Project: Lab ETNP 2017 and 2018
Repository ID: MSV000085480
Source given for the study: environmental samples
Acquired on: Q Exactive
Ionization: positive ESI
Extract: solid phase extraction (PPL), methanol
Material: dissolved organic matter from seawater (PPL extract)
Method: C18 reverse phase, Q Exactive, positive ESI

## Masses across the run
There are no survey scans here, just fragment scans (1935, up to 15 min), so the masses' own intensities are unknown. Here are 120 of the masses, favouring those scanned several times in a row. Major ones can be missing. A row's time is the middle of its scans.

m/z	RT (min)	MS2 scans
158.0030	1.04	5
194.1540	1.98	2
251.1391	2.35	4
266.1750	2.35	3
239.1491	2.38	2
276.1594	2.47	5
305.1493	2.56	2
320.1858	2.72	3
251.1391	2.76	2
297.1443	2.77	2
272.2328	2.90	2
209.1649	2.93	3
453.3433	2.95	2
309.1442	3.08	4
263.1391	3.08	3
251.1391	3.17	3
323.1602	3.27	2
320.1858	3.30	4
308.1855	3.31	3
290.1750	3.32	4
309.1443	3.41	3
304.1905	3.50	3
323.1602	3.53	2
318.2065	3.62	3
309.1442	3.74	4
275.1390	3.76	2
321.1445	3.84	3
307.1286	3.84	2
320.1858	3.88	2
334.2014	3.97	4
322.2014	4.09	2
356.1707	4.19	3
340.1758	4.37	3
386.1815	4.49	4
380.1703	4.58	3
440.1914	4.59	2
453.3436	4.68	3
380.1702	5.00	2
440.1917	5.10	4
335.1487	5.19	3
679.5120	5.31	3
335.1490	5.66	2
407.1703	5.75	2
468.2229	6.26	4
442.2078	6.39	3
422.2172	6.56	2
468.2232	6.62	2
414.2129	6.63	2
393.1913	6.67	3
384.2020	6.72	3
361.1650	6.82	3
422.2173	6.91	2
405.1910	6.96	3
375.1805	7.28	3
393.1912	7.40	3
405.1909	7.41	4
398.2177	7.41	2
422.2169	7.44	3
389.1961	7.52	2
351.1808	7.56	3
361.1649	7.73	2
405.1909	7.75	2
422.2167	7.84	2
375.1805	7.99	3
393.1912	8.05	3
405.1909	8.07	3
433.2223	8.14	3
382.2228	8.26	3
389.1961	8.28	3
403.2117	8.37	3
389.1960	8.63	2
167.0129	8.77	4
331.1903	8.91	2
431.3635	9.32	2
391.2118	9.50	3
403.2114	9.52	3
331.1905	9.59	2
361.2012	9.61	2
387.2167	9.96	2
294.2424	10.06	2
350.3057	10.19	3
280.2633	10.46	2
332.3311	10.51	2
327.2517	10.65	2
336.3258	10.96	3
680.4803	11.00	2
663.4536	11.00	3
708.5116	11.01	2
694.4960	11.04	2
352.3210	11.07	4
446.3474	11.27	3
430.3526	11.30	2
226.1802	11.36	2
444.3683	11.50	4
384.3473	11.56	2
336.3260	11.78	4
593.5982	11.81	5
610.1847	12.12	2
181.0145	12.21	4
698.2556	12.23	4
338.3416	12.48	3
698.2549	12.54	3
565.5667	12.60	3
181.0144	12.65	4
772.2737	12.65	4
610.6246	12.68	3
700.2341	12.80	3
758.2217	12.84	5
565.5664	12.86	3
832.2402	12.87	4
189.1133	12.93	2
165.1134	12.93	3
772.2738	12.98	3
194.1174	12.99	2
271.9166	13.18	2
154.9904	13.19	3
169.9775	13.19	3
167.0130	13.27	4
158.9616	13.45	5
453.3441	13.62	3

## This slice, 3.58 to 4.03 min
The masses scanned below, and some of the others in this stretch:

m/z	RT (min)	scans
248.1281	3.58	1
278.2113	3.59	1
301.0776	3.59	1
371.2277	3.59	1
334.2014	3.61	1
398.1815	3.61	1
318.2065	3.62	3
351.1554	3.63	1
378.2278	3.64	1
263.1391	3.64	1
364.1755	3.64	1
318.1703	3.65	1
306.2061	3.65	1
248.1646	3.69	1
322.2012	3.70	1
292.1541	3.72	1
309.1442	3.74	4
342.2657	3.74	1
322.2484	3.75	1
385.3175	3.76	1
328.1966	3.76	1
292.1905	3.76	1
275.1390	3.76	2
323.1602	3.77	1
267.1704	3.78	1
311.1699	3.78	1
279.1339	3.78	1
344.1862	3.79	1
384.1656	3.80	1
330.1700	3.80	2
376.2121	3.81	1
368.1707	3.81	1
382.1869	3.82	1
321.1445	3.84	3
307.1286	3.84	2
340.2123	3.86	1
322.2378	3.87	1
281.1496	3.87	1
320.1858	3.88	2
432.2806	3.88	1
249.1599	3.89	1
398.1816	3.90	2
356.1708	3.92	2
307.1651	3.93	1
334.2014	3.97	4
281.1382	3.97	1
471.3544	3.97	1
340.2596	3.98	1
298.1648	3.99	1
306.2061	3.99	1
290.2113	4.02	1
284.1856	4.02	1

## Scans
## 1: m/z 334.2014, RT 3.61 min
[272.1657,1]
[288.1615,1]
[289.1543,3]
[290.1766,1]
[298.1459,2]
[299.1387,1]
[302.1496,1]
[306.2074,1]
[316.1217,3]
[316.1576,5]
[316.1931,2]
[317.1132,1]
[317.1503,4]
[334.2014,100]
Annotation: Best ion formula, uncertain: C19H28NO4+. This scan alone may not settle the call.

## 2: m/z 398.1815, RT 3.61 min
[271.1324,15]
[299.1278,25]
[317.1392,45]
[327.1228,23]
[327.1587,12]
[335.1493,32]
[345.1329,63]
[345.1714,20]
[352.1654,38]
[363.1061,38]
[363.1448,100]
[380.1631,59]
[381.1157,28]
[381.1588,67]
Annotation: Likely formula C19H24O8 ([M+NH4]+, ion C19H28NO8+). This scan alone may not settle the call. Estimated probability 0.90.
Annotated peaks: 271.1324 = C17H19O3+ | 299.1278 = C18H19O4+ | 317.1392 = C18H21O5+ | 327.1228 = C19H19O5+ | 335.1493 = C18H23O6+ (loss of CH5NO2) | 345.1329 = C19H21O6+ (loss of 2 H2O + NH3) | 363.1448 = C19H23O7+ (loss of H2O + NH3)

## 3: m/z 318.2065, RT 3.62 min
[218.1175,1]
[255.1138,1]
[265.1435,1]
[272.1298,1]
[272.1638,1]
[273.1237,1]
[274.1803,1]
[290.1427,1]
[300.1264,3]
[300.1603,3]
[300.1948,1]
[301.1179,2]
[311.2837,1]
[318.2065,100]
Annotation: Best ion formula, uncertain: C19H28NO3+.

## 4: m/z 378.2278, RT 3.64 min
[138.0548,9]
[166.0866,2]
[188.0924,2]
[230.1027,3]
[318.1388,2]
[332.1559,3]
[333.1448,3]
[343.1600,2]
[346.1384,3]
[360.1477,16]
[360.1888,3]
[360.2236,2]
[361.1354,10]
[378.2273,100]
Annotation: Low-mass fragments fit 166.0866 C9H12NO2+, 138.0548 C7H8NO2+.

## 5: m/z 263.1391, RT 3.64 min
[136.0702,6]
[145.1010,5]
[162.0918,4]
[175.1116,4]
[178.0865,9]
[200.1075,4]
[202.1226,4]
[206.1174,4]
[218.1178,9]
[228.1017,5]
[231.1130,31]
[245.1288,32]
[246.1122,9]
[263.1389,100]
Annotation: Composition C14H19N2O3+; not identified further. Estimated probability 0.99.
Annotated peaks: 145.1010 = C11H13+ | 162.0918 = C10H12NO+ | 175.1116 = C12H15O+ (loss of C2H4N2O2) | 178.0865 = C10H12NO2+ (loss of C4H7NO) | 200.1075 = C13H14NO+ (loss of CH5NO2) | 202.1226 = C13H16NO+ (loss of CH3NO2) | 206.1174 = C12H16NO2+ (loss of C2H3NO) | 218.1178 = C13H16NO2+ (loss of CH3NO) | 228.1017 = C14H14NO2+ (loss of H2O + NH3) | 231.1130 = C13H15N2O2+ (loss of CH4O) | 245.1288 = C14H17N2O2+ (loss of H2O) | 246.1122 = C14H16NO3+ (loss of NH3) | 263.1389 = precursor

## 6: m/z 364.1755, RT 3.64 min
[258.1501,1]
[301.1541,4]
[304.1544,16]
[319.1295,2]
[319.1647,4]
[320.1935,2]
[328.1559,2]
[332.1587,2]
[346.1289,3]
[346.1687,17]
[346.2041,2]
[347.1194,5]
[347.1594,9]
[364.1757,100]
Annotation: Best ion formula, uncertain: C19H26NO6+.

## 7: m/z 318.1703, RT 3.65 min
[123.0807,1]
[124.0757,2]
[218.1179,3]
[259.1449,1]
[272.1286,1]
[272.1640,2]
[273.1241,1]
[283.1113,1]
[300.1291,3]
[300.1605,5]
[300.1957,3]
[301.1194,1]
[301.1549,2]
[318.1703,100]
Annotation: Composition C18H24NO4+; not identified further. Estimated probability 0.97.
Annotated peaks: 123.0807 = C8H11O+ | 124.0757 = C7H10NO+ | 218.1179 = C13H16NO2+ | 272.1286 = C16H18NO3+ (loss of C2H6O) | 272.1640 = C17H22NO2+ (loss of CH2O2) | 300.1605 = C18H22NO3+ (loss of H2O) | 318.1703 = precursor

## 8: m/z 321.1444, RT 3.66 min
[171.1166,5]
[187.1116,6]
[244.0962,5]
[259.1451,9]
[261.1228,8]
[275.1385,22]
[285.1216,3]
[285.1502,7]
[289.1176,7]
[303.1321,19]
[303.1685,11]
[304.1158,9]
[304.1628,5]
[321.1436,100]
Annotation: Composition C16H21N2O5+; not identified further. Estimated probability 0.98.
Annotated peaks: 171.1166 = C13H15+ | 187.1116 = C13H15O+ | 244.0962 = C14H14NO3+ (loss of C2H7NO2) | 259.1451 = C15H19N2O2+ (loss of CH2O3) | 261.1228 = C14H17N2O3+ (loss of C2H4O2) | 275.1385 = C15H19N2O3+ (loss of CH2O2) | 289.1176 = C15H17N2O4+ (loss of CH4O) | 321.1436 = precursor

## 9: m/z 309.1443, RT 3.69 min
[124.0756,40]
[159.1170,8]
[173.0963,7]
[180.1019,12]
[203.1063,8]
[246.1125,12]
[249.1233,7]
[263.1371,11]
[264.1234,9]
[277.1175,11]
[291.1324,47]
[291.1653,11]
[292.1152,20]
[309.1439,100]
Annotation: Composition C15H21N2O5+; not identified further. Estimated probability 0.98.
Annotated peaks: 124.0756 = C7H10NO+ | 159.1170 = C12H15+ | 173.0963 = C12H13O+ | 180.1019 = C10H14NO2+ | 203.1063 = C13H15O2+ | 246.1125 = C14H16NO3+ (loss of CH5NO2) | 249.1233 = C13H17N2O3+ (loss of C2H4O2) | 264.1234 = C14H18NO4+ (loss of CH3NO) | 277.1175 = C14H17N2O4+ (loss of CH4O) | 309.1439 = precursor

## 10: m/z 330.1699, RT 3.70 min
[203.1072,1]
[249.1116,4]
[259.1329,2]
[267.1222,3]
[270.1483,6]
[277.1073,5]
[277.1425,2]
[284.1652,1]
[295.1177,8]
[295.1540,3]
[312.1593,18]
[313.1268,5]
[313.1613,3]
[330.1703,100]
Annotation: Best ion formula, uncertain: C19H24NO4+. Estimated probability 0.71.
Annotated peaks: 203.1072 = C13H15O2+ | 249.1116 = C14H17O4+ (loss of C5H7N) | 259.1329 = C16H19O3+ (loss of C3H5NO) | 270.1483 = C17H20NO2+ (loss of C2H4O2) | 277.1425 = C16H21O4+ (loss of C3H3N) | 284.1652 = C18H22NO2+ (loss of CH2O2) | 312.1593 = C19H22NO3+ (loss of H2O) | 330.1703 = precursor

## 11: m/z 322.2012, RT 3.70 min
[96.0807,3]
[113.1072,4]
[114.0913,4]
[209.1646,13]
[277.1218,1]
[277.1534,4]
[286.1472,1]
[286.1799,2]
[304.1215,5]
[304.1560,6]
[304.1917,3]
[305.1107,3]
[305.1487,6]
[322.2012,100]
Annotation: Best ion formula, uncertain: C18H28NO4+.

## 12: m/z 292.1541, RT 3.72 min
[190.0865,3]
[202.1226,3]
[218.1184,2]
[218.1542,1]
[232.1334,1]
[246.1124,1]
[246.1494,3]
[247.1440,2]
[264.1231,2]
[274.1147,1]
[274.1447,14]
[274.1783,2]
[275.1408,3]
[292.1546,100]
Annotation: Likely formula C16H21NO4 ([M+H]+, ion C16H22NO4+). Estimated probability 0.83.
Candidates for C16H21NO4 [M+H]+, with the chance of each: 0.19 O=C1CC2CC3C(=O)C4(O)N5CCCC13C4(C2)C(O)CC5 | 0.81 none of these
Annotated peaks: 190.0865 = C11H12NO2+ | 202.1226 = C13H16NO+ (loss of C3H6O3) | 218.1184 = C13H16NO2+ (loss of C3H6O2) | 218.1542 = C14H20NO+ (loss of C2H2O3) | 232.1334 = C14H18NO2+ (loss of C2H4O2) | 246.1124 = C14H16NO3+ (loss of C2H6O) | 246.1494 = C15H20NO2+ (loss of CH2O2) | 264.1231 = C14H18NO4+ (loss of C2H4) | 274.1447 = C16H20NO3+ (loss of H2O) | 292.1546 = precursor

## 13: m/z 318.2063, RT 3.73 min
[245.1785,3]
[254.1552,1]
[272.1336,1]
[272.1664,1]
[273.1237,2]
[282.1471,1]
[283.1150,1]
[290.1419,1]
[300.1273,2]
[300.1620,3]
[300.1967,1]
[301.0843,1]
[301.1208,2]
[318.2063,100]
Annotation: Best ion formula, uncertain: C19H28NO3+.

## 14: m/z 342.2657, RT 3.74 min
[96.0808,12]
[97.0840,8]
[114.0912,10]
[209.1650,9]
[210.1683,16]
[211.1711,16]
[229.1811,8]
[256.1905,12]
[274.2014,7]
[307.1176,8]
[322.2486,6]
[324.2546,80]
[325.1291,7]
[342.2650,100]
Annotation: Mass differences fit H2O to 324.2546. Low-mass fragments fit 114.0912 C6H12NO+, 96.0808 C6H10N+.

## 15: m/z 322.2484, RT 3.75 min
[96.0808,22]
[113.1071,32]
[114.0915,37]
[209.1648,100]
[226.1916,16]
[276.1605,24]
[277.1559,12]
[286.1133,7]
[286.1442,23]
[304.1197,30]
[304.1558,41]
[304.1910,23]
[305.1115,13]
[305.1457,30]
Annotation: Low-mass fragments fit 114.0915 C6H12NO+, 113.1071 C6H13N2+, 96.0808 C6H10N+.

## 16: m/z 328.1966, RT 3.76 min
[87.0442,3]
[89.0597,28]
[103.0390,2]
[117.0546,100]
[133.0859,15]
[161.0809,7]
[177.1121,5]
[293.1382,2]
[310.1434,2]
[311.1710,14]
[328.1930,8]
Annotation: Likely COC(=O)COCCOCCOCCOCCOCCO (C13H26O8, [M+NH4]+). Estimated probability 0.72. Likely class: Carboxylic acids and derivatives.
Candidates for C13H26O8 [M+NH4]+, with the chance of each: 0.72 COC(=O)COCCOCCOCCOCCOCCO | 0.28 none of these
Annotated peaks: 89.0597 = C4H9O2+ (piece *CCOCCO) | 117.0546 = C5H9O3+ | 133.0859 = C6H13O3+ (piece *CCOCCOCCO) | 161.0809 = C7H13O4+ | 177.1121 = C8H17O4+ (piece *CCOCCOCCOCCO) | 311.1710 = C13H27O8+ (loss of NH3) | 328.1930 = precursor

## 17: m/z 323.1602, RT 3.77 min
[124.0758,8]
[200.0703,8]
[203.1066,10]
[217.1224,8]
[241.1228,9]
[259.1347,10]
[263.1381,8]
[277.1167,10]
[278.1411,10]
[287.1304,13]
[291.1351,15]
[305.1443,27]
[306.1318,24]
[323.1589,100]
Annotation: Best ion formula, uncertain: C16H23N2O5+. Estimated probability 0.75.
Annotated peaks: 124.0758 = C7H10NO+ | 203.1066 = C13H15O2+ | 217.1224 = C14H17O2+ | 263.1381 = C14H19N2O3+ (loss of C2H4O2) | 291.1351 = C15H19N2O4+ (loss of CH4O) | 323.1589 = precursor

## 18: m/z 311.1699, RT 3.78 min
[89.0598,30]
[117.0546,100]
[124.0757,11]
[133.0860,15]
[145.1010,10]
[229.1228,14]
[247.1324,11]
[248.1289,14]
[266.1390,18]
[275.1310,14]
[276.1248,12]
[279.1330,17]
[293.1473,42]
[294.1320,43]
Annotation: Comes out with scan 16, and the two masses fit one molecule, C13H26O8, as [M+NH4]+ there and [M+H]+ here. The ion is then C13H27O8+.

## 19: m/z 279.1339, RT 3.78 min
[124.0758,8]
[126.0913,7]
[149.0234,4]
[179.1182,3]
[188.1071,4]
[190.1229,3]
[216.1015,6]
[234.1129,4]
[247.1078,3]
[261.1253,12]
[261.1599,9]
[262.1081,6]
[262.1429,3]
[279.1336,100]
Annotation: Best ion formula, uncertain: C14H19N2O4+. Estimated probability 0.90.
Annotated peaks: 124.0758 = C7H10NO+ | 126.0913 = C7H12NO+ | 149.0234 = C8H5O3+ | 179.1182 = C10H15N2O+ | 188.1071 = C12H14NO+ (loss of C2H5NO3) | 190.1229 = C12H16NO+ (loss of C2H3NO3) | 216.1015 = C13H14NO2+ (loss of CH5NO2) | 234.1129 = C13H16NO3+ (loss of CH3NO) | 247.1078 = C13H15N2O3+ (loss of CH4O) | 262.1081 = C14H16NO4+ (loss of NH3) | 279.1336 = precursor

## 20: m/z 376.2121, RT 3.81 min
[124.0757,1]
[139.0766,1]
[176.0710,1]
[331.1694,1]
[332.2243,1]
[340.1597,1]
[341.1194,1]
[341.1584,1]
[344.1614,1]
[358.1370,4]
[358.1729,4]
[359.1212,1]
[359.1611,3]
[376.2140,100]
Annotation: Low-mass fragments fit 124.0757 C7H10NO+.

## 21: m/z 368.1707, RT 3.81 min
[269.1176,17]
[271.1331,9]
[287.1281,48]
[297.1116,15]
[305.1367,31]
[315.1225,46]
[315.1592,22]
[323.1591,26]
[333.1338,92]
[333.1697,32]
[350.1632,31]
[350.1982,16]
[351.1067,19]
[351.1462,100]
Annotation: Mass differences fit H2O + NH3 to 333.1338.

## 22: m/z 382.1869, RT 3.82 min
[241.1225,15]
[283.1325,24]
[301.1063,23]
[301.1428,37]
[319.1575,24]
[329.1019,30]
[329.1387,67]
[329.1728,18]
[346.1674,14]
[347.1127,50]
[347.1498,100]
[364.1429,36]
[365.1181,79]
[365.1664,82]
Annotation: Likely formula C19H24O7 ([M+NH4]+, ion C19H28NO7+).

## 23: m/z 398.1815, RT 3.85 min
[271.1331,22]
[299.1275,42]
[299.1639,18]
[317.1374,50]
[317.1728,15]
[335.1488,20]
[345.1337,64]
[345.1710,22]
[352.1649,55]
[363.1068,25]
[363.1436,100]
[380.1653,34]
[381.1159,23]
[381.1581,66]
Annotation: Likely formula C19H24O8 ([M+NH4]+, ion C19H28NO8+). This scan alone may not settle the call. Estimated probability 0.91.
Annotated peaks: 271.1331 = C17H19O3+ | 299.1275 = C18H19O4+ | 317.1374 = C18H21O5+ | 335.1488 = C18H23O6+ (loss of CH5NO2) | 345.1337 = C19H21O6+ (loss of 2 H2O + NH3) | 363.1436 = C19H23O7+ (loss of H2O + NH3)

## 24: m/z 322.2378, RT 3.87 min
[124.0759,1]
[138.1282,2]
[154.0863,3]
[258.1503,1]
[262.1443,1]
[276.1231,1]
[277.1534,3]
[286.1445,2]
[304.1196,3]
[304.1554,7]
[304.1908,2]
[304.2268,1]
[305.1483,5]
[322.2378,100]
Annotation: Best ion formula, uncertain: C19H32NO3+.

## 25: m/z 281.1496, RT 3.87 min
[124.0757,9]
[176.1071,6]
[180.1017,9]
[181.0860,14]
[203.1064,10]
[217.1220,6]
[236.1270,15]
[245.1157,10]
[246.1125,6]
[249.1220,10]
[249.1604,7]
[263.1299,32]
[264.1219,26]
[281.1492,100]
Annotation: Best ion formula, uncertain: C14H21N2O4+. Estimated probability 0.56.
Annotated peaks: 124.0757 = C7H10NO+ | 176.1071 = C11H14NO+ | 180.1017 = C10H14NO2+ | 181.0860 = C10H13O3+ | 203.1064 = C13H15O2+ (loss of CH6N2O2) | 236.1270 = C13H18NO3+ (loss of CH3NO) | 246.1125 = C14H16NO3+ (loss of H2O + NH3) | 264.1219 = C14H18NO4+ (loss of NH3) | 281.1492 = precursor

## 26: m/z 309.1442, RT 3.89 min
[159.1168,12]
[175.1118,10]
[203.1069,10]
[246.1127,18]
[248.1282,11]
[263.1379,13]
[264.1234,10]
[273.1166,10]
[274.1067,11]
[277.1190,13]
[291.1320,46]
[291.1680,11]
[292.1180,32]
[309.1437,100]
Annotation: Composition C15H21N2O5+; not identified further. Estimated probability 0.98.
Annotated peaks: 159.1168 = C12H15+ | 175.1118 = C12H15O+ | 203.1069 = C13H15O2+ | 246.1127 = C14H16NO3+ (loss of CH5NO2) | 248.1282 = C14H18NO3+ (loss of CH3NO2) | 263.1379 = C14H19N2O3+ (loss of CH2O2) | 264.1234 = C14H18NO4+ (loss of CH3NO) | 274.1067 = C15H16NO4+ (loss of H2O + NH3) | 277.1190 = C14H17N2O4+ (loss of CH4O) | 292.1180 = C15H18NO5+ (loss of NH3) | 309.1437 = precursor

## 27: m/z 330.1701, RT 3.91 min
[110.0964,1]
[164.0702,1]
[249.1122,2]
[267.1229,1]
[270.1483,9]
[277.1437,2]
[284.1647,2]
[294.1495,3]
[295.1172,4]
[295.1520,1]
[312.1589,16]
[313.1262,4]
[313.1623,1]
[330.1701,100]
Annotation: Best ion formula, uncertain: C19H24NO4+. Estimated probability 0.71.
Annotated peaks: 110.0964 = C7H12N+ | 164.0702 = C9H10NO2+ | 249.1122 = C14H17O4+ (loss of C5H7N) | 270.1483 = C17H20NO2+ (loss of C2H4O2) | 277.1437 = C16H21O4+ (loss of C3H3N) | 284.1647 = C18H22NO2+ (loss of CH2O2) | 294.1495 = C19H20NO2+ (loss of 2 H2O) | 312.1589 = C19H22NO3+ (loss of H2O) | 330.1701 = precursor

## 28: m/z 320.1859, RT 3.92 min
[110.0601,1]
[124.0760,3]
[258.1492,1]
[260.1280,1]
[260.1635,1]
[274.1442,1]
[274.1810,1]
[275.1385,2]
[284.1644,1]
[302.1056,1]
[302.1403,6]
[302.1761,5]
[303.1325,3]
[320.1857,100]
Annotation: Best ion formula, uncertain: C18H26NO4+. This scan alone may not settle the call. Estimated probability 0.89.
Annotated peaks: 110.0601 = C6H8NO+ | 124.0760 = C7H10NO+ | 258.1492 = C16H20NO2+ (loss of C2H6O2) | 260.1280 = C15H18NO3+ (loss of C3H8O) | 260.1635 = C16H22NO2+ (loss of C2H4O2) | 274.1442 = C16H20NO3+ (loss of C2H6O) | 274.1810 = C17H24NO2+ (loss of CH2O2) | 284.1644 = C18H22NO2+ (loss of 2 H2O) | 302.1761 = C18H24NO3+ (loss of H2O) | 320.1857 = precursor

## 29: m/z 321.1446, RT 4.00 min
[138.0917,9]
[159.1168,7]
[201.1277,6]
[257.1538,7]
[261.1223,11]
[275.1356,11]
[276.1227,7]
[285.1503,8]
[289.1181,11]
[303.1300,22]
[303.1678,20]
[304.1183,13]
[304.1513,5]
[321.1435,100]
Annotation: Best ion formula, uncertain: C16H21N2O5+. Estimated probability 0.57.
Annotated peaks: 138.0917 = C8H12NO+ | 159.1168 = C12H15+ | 201.1277 = C14H17O+ | 261.1223 = C14H17N2O3+ (loss of C2H4O2) | 276.1227 = C15H18NO4+ (loss of CH3NO) | 289.1181 = C15H17N2O4+ (loss of CH4O) | 304.1183 = C16H18NO5+ (loss of NH3) | 321.1435 = precursor

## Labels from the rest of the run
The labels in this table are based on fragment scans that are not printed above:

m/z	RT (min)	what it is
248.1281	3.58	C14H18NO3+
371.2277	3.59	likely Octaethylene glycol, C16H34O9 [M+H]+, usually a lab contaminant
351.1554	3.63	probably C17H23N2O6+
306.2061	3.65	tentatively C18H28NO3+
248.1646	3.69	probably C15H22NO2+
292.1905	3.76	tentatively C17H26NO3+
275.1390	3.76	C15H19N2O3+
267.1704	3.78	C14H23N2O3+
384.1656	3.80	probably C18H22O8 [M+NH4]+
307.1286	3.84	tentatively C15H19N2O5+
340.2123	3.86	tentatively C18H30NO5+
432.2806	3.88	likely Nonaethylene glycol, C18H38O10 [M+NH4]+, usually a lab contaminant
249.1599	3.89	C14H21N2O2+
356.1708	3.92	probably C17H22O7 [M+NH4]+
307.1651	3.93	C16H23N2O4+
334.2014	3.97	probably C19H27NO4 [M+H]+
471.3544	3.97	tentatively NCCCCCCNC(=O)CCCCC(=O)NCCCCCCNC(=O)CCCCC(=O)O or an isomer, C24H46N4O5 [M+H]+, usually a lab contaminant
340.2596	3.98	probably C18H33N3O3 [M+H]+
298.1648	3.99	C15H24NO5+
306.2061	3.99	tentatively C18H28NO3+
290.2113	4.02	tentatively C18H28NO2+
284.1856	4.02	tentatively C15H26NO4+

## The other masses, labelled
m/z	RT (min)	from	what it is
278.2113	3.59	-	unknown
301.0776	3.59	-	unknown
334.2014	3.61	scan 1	tentatively C19H28NO4+
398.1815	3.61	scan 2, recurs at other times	probably C19H24O8 [M+NH4]+ (perhaps background, or a peak's tail)
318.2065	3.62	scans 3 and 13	tentatively C19H28NO3+
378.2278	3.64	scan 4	unknown
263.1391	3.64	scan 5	C14H19N2O3+
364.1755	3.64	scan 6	tentatively C19H26NO6+
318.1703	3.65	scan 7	C18H24NO4+
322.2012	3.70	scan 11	tentatively C18H28NO4+
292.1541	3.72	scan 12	probably C16H21NO4 [M+H]+
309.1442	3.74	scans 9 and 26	C15H21N2O5+
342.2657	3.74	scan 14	unknown
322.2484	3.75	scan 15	unknown
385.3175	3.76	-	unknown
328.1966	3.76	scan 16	likely COC(=O)COCCOCCOCCOCCOCCO, C13H26O8 [M+NH4]+, usually a lab contaminant
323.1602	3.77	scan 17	tentatively C16H23N2O5+
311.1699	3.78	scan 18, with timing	probably [M+H]+ of the molecule that gives 328.1966 (likely COC(=O)COCCOCCOCCOCCOCCO), usually a lab contaminant
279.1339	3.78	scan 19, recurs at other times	tentatively C14H19N2O4+ (perhaps background, or a peak's tail)
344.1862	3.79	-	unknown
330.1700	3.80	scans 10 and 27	tentatively C19H24NO4+
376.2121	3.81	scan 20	unknown
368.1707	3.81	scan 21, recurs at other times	unknown (perhaps background, or a peak's tail)
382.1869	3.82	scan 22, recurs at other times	probably C19H24O7 [M+NH4]+ (perhaps background, or a peak's tail)
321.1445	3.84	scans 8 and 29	C16H21N2O5+
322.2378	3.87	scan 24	tentatively C19H32NO3+
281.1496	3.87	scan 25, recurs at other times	tentatively C14H21N2O4+ (perhaps background, or a peak's tail)
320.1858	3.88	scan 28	tentatively C18H26NO4+
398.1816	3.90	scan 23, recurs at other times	probably C19H24O8 [M+NH4]+ (perhaps background, or a peak's tail)
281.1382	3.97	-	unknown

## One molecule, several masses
- At 3.76 min, 2 masses probably come from one molecule, likely COC(=O)COCCOCCOCCOCCOCCO (C13H26O8), usually a lab contaminant: 328.1966 [M+NH4]+ and 311.1699 [M+H]+.